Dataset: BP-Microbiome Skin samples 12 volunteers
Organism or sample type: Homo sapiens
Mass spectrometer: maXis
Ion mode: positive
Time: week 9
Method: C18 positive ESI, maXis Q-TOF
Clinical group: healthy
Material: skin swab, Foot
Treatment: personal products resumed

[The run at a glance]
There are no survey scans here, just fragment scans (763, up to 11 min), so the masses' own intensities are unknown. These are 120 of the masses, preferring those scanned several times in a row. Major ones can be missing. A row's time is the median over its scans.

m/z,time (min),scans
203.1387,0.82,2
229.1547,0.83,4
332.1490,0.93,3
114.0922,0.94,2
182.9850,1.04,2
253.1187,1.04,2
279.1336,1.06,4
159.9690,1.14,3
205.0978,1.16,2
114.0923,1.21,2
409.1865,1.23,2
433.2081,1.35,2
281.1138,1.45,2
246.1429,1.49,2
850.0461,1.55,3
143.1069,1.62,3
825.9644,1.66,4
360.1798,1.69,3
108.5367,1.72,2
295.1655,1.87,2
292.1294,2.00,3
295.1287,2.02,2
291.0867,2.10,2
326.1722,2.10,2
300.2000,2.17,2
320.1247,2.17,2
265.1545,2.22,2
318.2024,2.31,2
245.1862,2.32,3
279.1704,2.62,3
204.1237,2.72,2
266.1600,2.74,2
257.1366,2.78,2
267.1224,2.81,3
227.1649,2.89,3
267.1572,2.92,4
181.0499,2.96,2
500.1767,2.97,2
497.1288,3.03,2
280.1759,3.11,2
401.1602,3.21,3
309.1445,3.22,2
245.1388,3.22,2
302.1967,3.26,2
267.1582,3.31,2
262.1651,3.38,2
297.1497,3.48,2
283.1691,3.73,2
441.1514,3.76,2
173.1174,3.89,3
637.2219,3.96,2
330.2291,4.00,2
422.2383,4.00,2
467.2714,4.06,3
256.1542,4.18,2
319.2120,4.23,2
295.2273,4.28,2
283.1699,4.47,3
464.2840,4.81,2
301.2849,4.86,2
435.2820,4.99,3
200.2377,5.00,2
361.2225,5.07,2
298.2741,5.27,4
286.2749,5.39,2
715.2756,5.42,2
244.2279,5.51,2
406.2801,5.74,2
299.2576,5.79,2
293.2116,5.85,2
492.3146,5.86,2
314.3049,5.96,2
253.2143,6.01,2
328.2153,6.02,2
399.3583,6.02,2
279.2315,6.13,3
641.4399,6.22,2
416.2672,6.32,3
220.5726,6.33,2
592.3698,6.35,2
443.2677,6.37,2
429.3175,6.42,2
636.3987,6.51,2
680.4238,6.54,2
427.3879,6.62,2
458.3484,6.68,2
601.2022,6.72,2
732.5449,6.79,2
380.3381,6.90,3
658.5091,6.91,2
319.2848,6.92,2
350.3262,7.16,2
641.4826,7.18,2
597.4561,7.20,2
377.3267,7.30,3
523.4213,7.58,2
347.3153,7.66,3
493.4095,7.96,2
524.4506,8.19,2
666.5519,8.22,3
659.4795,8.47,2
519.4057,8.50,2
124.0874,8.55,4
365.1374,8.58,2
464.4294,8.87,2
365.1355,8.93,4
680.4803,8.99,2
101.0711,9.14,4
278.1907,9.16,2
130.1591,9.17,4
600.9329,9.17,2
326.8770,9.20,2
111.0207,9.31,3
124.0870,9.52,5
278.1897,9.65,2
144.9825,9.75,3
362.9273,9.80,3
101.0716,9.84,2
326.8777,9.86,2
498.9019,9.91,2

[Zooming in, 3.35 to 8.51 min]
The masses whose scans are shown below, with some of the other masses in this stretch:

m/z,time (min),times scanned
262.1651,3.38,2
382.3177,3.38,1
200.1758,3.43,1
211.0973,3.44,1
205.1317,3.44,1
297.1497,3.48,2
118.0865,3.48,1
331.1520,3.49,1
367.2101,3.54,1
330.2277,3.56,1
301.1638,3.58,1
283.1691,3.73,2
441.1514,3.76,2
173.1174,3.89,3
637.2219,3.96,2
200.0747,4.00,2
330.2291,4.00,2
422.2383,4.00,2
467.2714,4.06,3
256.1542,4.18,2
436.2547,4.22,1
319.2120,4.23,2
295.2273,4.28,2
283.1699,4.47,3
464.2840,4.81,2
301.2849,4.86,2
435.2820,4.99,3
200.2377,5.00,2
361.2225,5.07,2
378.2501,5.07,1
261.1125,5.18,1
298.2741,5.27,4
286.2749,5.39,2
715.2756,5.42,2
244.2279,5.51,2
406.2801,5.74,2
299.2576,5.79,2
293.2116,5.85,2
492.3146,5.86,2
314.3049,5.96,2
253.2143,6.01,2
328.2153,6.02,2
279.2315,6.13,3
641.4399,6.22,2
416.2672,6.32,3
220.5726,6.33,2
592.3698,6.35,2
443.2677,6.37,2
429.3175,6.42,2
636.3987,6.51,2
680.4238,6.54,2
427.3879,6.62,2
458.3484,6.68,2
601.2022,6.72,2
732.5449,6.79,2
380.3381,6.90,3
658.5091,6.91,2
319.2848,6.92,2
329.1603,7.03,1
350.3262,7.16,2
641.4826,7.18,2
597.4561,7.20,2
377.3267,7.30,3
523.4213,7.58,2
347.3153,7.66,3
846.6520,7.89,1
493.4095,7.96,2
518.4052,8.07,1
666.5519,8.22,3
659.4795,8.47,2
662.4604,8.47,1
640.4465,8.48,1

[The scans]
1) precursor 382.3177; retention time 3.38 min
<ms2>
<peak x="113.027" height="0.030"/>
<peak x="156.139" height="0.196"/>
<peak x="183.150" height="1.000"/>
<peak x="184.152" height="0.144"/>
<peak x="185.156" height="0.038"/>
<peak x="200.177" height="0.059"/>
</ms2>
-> Best ion formula, uncertain: C20H40N5O2+. This ion alone may not settle the call.
Assigned peaks: 183.150: C10H19N2O+ (loss of C10H21N3O) | 156.139: C9H18NO+

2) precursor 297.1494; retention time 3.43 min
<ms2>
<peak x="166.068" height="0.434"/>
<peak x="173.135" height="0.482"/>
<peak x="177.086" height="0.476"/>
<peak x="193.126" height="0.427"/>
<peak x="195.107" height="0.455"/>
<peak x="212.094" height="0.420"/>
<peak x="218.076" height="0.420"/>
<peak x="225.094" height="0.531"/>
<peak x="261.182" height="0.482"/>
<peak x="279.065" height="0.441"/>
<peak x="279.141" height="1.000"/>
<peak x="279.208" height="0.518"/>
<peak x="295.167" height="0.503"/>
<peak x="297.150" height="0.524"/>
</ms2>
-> Best ion formula, uncertain: C19H21O3+. This scan alone may not settle the call. Some main peaks are unassigned, so the spectrum may be mixed.

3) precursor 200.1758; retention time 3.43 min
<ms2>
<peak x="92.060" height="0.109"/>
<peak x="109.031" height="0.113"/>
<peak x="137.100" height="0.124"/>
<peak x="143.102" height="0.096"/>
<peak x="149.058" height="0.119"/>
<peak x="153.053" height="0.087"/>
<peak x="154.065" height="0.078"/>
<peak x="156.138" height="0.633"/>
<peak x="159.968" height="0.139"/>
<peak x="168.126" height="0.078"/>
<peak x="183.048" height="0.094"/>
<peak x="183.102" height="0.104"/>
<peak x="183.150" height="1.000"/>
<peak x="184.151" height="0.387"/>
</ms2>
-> Best ion formula, uncertain: C10H22N3O+. This ion alone may not settle the call.
Assigned peaks: 183.150: C10H19N2O+ (loss of NH3) | 156.138: C9H18NO+ (loss of CH4N2)

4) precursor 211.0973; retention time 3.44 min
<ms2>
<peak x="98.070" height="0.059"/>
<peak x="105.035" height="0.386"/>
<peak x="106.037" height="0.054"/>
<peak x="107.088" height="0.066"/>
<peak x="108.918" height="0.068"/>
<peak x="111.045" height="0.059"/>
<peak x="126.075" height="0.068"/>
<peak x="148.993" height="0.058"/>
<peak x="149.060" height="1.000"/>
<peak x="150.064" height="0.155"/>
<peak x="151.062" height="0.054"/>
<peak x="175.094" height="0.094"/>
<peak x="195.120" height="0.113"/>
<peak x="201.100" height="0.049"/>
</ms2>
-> [M+H]+ of C11H14O4; best candidate, uncertain: 2-(2-Hydroxyethoxy)ethyl benzoate, O=C(OCCOCCO)c1ccccc1. Likely class: Benzene and substituted derivatives. This scan alone may not settle the call.
Assigned peaks: 149.060: C9H9O2+ (loss of C2H6O2) | 111.045: C6H7O2+ (loss of C5H8O2) | 105.035: C7H5O+ (loss of C4H10O3)
Structure candidates for C11H14O4 [M+H]+, most likely first: 58% 2-(2-Hydroxyethoxy)ethyl benzoate, O=C(OCCOCCO)c1ccccc1 | 42% none of these

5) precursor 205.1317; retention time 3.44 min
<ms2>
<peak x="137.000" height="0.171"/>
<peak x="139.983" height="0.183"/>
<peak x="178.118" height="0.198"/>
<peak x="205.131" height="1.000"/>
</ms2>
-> Best ion formula, uncertain: C10H18N2NaO+. This scan alone may not settle the call.

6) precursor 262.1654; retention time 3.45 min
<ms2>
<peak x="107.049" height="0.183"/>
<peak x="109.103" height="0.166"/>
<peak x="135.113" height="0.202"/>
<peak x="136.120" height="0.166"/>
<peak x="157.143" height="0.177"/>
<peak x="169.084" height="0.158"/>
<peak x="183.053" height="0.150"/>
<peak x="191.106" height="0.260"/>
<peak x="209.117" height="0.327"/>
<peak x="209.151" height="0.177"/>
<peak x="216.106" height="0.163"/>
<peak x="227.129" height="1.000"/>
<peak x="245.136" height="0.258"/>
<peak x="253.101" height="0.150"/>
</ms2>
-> Best ion formula, uncertain: C12H24NO5+.
Assigned peaks: 245.136: C12H21O5+ (loss of NH3) | 227.129: C12H19O4+ (loss of H2O + NH3) | 209.117: C12H17O3+ (loss of 2 H2O + NH3) | 191.106: C12H15O2+ | 107.049: C7H7O+

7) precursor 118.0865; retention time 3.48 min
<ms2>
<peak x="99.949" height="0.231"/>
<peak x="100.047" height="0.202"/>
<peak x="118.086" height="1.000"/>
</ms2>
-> The ion is C5H12NO2+. This scan alone may not settle the call.

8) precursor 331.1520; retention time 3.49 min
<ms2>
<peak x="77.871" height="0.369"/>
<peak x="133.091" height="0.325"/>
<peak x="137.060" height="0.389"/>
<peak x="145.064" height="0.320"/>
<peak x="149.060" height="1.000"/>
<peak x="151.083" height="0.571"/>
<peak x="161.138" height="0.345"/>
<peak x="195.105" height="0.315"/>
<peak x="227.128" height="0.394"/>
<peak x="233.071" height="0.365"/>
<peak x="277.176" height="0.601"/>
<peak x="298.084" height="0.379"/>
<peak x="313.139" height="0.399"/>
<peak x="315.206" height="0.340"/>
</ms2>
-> The ion is C19H23O5+. This scan alone may not settle the call. Some main peaks are unassigned, so the spectrum may be mixed.

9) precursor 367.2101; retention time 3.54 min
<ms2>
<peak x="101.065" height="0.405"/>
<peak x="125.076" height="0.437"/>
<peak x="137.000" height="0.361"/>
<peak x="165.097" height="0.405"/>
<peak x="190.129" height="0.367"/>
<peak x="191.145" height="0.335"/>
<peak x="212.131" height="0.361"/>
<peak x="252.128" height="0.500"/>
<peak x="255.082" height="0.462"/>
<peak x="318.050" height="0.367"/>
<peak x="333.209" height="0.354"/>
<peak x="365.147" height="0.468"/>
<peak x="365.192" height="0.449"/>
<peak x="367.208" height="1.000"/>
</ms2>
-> Best ion formula, uncertain: C16H27N6O4+. This scan alone may not settle the call.

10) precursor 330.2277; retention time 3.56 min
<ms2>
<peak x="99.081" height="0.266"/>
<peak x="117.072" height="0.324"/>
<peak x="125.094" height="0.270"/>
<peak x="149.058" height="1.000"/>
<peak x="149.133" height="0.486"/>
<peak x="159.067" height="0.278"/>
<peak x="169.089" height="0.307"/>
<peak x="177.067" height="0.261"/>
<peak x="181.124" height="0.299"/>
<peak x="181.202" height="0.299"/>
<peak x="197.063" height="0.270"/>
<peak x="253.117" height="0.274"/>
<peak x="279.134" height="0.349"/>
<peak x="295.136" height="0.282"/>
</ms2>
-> Best ion formula, uncertain: C17H32NO5+. Some main peaks are unassigned, so the spectrum may be mixed.

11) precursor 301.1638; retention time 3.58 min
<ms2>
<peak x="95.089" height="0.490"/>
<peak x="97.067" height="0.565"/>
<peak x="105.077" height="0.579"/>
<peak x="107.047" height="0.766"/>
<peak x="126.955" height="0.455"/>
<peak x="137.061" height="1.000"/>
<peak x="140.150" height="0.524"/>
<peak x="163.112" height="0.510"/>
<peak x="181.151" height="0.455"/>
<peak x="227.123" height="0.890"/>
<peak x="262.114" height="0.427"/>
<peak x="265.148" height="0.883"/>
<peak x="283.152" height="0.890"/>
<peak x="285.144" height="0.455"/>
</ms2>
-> Best ion formula, uncertain: C15H25O6+. This ion alone may not settle the call. Some main peaks are unassigned, so the spectrum may be mixed.

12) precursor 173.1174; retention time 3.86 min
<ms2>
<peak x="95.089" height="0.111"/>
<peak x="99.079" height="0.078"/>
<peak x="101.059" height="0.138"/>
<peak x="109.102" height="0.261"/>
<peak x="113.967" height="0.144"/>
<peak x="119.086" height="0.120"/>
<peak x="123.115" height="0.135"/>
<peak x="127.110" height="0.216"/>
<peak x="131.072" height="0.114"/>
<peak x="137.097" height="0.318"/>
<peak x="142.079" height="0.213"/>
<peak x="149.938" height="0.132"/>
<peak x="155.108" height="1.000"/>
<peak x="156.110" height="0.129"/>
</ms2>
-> C9H17O3+; most likely C9H16O3 as [M+H]+. No structure assigned.
Assigned peaks: 155.108: C9H15O2+ (loss of H2O) | 137.097: C9H13O+ (loss of 2 H2O) | 127.110: C8H15O+ (loss of CH2O2) | 119.086: C9H11+ (loss of 3 H2O) | 109.102: C8H13+ (loss of CH2O2 + H2O) | 101.059: C5H9O2+ (loss of C4H8O)
Structure candidates for C9H16O3 [M+H]+, most likely first: 19% 4-oxononanoic acid, CCCCCC(=O)CCC(=O)O | 6% 6-(2-hydroxybutyl)oxan-2-one, CCC(O)CC1CCCC(=O)O1 | 75% none of these

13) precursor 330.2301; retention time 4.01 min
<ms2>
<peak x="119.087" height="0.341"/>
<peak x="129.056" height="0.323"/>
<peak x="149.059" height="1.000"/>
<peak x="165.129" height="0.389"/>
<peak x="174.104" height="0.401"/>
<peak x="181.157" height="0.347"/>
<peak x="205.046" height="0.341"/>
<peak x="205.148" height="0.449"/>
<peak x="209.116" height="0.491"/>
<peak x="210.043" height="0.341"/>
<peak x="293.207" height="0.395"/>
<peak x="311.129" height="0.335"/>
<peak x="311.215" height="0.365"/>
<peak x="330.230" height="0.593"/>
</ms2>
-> Best ion formula, uncertain: C17H32NO5+. This scan alone may not settle the call. Some main peaks are unassigned, so the spectrum may be mixed.

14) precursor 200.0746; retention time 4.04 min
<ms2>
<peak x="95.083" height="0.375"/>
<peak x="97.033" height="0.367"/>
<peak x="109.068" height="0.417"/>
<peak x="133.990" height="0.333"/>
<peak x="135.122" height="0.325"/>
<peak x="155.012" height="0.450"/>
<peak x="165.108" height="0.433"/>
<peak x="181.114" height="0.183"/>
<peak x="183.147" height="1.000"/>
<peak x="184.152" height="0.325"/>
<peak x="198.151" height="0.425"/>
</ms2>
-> Best ion formula, uncertain: C9H14NO2S+. This scan alone may not settle the call. Some main peaks are unassigned, so the spectrum may be mixed.

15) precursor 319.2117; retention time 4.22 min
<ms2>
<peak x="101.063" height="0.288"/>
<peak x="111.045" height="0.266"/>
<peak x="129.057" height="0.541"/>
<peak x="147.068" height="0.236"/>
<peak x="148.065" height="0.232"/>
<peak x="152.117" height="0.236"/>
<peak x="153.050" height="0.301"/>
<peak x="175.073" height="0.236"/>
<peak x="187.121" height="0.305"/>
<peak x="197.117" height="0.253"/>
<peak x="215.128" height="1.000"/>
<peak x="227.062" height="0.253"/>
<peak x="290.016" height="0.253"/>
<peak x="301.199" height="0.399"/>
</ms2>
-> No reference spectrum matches. Ranked ion formulas (unconfirmed): C17H27N4O2+, score 0.09. Losses from the precursor: H2O to 301.199. Low-mass fragments fit 111.045 C6H7O2+.

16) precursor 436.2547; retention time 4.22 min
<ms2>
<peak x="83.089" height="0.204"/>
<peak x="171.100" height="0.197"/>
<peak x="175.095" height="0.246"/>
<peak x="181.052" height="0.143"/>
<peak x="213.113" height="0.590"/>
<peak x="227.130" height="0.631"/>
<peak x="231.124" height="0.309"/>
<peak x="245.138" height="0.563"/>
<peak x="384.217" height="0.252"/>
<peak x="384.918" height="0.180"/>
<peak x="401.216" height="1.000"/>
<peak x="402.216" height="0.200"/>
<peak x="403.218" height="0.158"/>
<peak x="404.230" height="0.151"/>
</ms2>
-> The ion is C20H38NO9+. Likely class: Glycerolipids.
Assigned peaks: 404.230: C19H34NO8+ (loss of CH4O) | 401.216: C20H33O8+ (loss of H2O + NH3) | 245.138: C12H21O5+ (loss of C8H17NO4) | 213.113: C11H17O4+ | 175.095: C8H15O4+ | 171.100: C9H15O3+

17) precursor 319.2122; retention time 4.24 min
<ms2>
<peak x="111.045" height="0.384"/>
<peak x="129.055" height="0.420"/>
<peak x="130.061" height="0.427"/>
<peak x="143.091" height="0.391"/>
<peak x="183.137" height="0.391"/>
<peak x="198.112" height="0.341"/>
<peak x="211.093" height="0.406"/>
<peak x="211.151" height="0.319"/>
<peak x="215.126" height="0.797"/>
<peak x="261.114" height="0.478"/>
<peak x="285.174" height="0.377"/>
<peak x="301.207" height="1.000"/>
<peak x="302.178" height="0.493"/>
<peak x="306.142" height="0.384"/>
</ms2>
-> Best ion formula, uncertain: C16H31O6+. Some main peaks are unassigned, so the spectrum may be mixed.

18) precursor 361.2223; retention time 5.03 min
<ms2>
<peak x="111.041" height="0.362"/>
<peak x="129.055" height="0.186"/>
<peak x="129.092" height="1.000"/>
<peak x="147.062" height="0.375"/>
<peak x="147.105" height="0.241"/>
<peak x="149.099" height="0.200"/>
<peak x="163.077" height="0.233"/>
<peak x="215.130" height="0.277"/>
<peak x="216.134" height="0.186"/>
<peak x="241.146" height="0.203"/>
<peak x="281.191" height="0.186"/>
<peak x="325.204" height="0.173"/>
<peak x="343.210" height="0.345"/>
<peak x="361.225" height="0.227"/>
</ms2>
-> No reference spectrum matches. Formula: undetermined. Losses from the precursor: H2O to 343.210. Low-mass fragments fit 129.092 C7H13O2+.

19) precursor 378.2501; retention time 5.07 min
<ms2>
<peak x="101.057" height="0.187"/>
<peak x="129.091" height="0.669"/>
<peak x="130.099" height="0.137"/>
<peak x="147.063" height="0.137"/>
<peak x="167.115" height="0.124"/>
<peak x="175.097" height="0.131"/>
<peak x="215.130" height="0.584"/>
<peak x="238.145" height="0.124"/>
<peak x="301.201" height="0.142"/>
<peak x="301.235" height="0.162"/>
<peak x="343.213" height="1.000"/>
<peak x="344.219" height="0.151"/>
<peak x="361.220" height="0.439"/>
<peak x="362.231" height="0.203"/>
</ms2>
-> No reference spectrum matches. Formula: undetermined. Losses from the precursor: H2O + NH3 to 343.213.

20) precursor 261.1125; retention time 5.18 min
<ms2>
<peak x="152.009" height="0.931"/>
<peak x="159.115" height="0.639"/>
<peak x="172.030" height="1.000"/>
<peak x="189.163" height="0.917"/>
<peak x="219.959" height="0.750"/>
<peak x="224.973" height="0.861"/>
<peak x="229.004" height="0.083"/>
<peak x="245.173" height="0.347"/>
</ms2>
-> Best ion formula, uncertain: C13H18NaO4+. This ion alone may not settle the call.

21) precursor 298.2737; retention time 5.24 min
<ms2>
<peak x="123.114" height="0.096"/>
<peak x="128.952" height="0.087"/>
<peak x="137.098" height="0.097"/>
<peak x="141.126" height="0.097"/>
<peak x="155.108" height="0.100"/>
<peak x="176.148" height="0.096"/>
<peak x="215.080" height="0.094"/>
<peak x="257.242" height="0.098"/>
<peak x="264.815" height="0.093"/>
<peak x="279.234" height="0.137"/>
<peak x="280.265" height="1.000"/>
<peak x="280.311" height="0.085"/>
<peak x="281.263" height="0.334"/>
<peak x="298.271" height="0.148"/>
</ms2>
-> The ion is C18H36NO2+.
Assigned peaks: 298.271: precursor | 280.265: C18H34NO+ (loss of H2O) | 141.126: C9H17O+ (loss of C9H19NO)

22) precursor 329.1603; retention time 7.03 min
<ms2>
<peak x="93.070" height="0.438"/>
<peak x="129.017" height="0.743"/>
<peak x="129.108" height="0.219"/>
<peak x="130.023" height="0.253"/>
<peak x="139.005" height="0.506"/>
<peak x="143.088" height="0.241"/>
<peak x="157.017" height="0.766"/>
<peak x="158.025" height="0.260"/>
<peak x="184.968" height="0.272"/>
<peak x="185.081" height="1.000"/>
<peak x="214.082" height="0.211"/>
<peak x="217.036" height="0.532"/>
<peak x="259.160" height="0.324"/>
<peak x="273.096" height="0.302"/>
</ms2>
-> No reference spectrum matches. Formula: undetermined. Losses from the precursor: C4H8 to 273.096. Low-mass fragments fit 93.070 C7H9+.

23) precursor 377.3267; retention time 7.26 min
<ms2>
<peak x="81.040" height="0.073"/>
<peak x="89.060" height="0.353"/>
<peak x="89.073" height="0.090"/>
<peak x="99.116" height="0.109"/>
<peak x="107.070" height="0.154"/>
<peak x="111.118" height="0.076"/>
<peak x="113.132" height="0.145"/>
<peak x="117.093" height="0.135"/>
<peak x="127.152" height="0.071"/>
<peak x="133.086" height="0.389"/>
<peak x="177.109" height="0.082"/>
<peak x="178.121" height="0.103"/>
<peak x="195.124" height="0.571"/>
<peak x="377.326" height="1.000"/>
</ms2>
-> C21H45O5+; most likely C21H44O5 as [M+H]+. No structure assigned. Likely class: Organooxygen compounds.
Assigned peaks: 377.326: precursor | 195.124: C8H19O5+ (loss of C13H26) | 113.132: C8H17+ | 111.118: C8H15+ | 107.070: C4H11O3+ | 99.116: C7H15+
Structure candidates for C21H44O5 [M+H]+, most likely first: 43% 2-[2-[2-(2-tridecoxyethoxy)ethoxy]ethoxy]ethanol, CCCCCCCCCCCCCOCCOCCOCCOCCO | 5% 2-[2-[2-[2-(11-methyldodecoxy)ethoxy]ethoxy]ethoxy]ethanol, CC(C)CCCCCCCCCCOCCOCCOCCOCCO | 52% none of these

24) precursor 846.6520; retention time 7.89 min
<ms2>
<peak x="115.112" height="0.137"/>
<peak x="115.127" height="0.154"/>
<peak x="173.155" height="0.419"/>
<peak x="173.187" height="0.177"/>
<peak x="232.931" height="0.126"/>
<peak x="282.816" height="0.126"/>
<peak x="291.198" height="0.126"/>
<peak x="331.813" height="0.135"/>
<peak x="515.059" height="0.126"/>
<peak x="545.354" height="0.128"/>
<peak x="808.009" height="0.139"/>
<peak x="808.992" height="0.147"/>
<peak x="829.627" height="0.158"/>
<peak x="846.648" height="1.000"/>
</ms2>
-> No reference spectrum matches. Formula: undetermined. Losses from the precursor: NH3 to 829.627.

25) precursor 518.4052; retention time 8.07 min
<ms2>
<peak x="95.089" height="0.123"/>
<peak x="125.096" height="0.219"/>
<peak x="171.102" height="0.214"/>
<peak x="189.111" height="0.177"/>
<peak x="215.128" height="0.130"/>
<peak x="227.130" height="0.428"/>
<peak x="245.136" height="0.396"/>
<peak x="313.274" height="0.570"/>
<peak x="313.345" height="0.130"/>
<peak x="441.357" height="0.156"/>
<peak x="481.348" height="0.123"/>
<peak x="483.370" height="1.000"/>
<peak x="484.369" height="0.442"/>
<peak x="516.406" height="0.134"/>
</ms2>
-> The ion is C28H56NO7+. Likely class: Glycerolipids.
Assigned peaks: 483.370: C28H51O6+ (loss of H2O + NH3) | 441.357: C26H49O5+ (loss of C2H7NO2) | 313.345: C21H45O+ | 313.274: C19H37O3+ | 245.136: C12H21O5+ | 215.128: C11H19O4+ | 189.111: C9H17O4+ | 171.102: C9H15O3+ | 125.096: C8H13O+

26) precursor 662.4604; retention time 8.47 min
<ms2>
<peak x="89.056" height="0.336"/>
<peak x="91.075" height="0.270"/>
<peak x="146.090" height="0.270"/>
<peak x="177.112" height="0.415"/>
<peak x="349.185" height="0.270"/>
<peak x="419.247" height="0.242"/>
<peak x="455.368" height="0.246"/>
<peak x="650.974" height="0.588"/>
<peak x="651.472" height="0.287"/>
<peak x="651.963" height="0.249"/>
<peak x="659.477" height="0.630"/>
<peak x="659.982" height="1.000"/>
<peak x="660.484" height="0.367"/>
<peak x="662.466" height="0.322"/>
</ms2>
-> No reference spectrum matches. Formula: undetermined. Low-mass fragments fit 91.075 C4H11O2+.

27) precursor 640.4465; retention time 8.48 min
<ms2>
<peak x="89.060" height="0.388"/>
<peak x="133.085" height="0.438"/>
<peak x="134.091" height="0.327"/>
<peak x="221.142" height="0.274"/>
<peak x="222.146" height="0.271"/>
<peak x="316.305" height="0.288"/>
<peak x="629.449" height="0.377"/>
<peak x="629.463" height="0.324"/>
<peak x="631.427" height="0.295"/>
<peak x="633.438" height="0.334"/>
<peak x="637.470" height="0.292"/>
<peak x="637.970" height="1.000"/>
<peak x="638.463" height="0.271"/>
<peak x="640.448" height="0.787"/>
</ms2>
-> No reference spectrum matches. Formula: undetermined. Low-mass fragments fit 89.060 C4H9O2+.

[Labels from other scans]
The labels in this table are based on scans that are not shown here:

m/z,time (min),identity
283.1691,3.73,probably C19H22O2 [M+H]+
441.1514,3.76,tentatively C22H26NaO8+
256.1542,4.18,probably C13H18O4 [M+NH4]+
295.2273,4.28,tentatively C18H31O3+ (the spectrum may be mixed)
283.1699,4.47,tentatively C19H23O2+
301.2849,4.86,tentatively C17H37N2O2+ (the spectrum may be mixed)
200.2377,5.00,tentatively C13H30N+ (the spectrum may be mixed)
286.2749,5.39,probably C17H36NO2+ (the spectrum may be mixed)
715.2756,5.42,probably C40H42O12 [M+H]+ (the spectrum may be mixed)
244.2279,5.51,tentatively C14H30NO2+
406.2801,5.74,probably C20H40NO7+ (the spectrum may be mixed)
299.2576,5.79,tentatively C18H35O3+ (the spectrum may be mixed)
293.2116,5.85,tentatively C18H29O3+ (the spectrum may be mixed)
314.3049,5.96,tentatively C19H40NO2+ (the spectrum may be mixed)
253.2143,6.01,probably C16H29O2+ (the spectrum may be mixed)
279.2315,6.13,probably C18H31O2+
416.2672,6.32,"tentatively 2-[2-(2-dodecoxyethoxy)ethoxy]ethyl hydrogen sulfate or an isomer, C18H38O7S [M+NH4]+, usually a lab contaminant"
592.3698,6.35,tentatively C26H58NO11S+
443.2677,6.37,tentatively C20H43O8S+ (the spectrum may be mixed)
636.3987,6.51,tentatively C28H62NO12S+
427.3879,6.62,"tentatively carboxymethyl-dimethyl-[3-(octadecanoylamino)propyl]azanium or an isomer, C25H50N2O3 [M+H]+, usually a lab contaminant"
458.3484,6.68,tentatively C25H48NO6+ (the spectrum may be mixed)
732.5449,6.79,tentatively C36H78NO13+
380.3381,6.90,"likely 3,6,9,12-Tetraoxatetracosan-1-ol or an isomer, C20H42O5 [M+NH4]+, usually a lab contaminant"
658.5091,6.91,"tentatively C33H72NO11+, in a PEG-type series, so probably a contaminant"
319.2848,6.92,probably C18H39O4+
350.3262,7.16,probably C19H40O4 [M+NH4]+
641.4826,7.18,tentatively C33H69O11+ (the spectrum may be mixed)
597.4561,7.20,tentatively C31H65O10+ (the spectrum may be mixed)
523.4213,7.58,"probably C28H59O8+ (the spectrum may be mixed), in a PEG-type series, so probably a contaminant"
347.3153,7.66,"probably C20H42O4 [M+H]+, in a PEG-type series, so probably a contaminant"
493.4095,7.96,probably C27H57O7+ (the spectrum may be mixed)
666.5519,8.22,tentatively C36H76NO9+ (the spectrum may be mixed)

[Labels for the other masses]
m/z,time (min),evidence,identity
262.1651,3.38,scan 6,tentatively C12H24NO5+
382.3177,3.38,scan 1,tentatively C20H40N5O2+
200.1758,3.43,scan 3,tentatively C10H22N3O+
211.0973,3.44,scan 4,"tentatively 2-(2-Hydroxyethoxy)ethyl benzoate, C11H14O4 [M+H]+, usually a lab contaminant"
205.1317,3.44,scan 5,tentatively C10H18N2NaO+
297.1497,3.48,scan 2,tentatively C19H21O3+ (the spectrum may be mixed)
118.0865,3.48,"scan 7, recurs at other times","probably C5H12NO2+ (perhaps background, or a peak's tail)"
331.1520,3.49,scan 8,probably C19H23O5+ (the spectrum may be mixed)
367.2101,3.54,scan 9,tentatively C16H27N6O4+
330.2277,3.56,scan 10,tentatively C17H32NO5+ (the spectrum may be mixed)
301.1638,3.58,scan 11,tentatively C15H25O6+ (the spectrum may be mixed)
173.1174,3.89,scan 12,probably C9H16O3 [M+H]+
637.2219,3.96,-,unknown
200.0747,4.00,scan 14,tentatively C9H14NO2S+ (the spectrum may be mixed)
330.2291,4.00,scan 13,tentatively C17H32NO5+ (the spectrum may be mixed)
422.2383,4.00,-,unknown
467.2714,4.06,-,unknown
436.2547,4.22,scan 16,C20H38NO9+
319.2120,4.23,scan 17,tentatively C16H31O6+ (the spectrum may be mixed)
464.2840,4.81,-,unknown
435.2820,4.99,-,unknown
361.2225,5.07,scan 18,unknown
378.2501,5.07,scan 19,unknown
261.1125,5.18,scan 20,tentatively C13H18NaO4+
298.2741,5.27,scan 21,C18H36NO2+
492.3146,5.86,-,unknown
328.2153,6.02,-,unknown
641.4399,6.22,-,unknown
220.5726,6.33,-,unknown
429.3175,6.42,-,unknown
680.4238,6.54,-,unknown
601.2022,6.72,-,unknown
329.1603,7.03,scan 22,unknown
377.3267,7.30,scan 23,probably C21H44O5 [M+H]+
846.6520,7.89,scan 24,unknown
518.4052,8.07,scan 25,C28H56NO7+
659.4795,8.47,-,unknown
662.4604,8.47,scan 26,unknown
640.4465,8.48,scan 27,unknown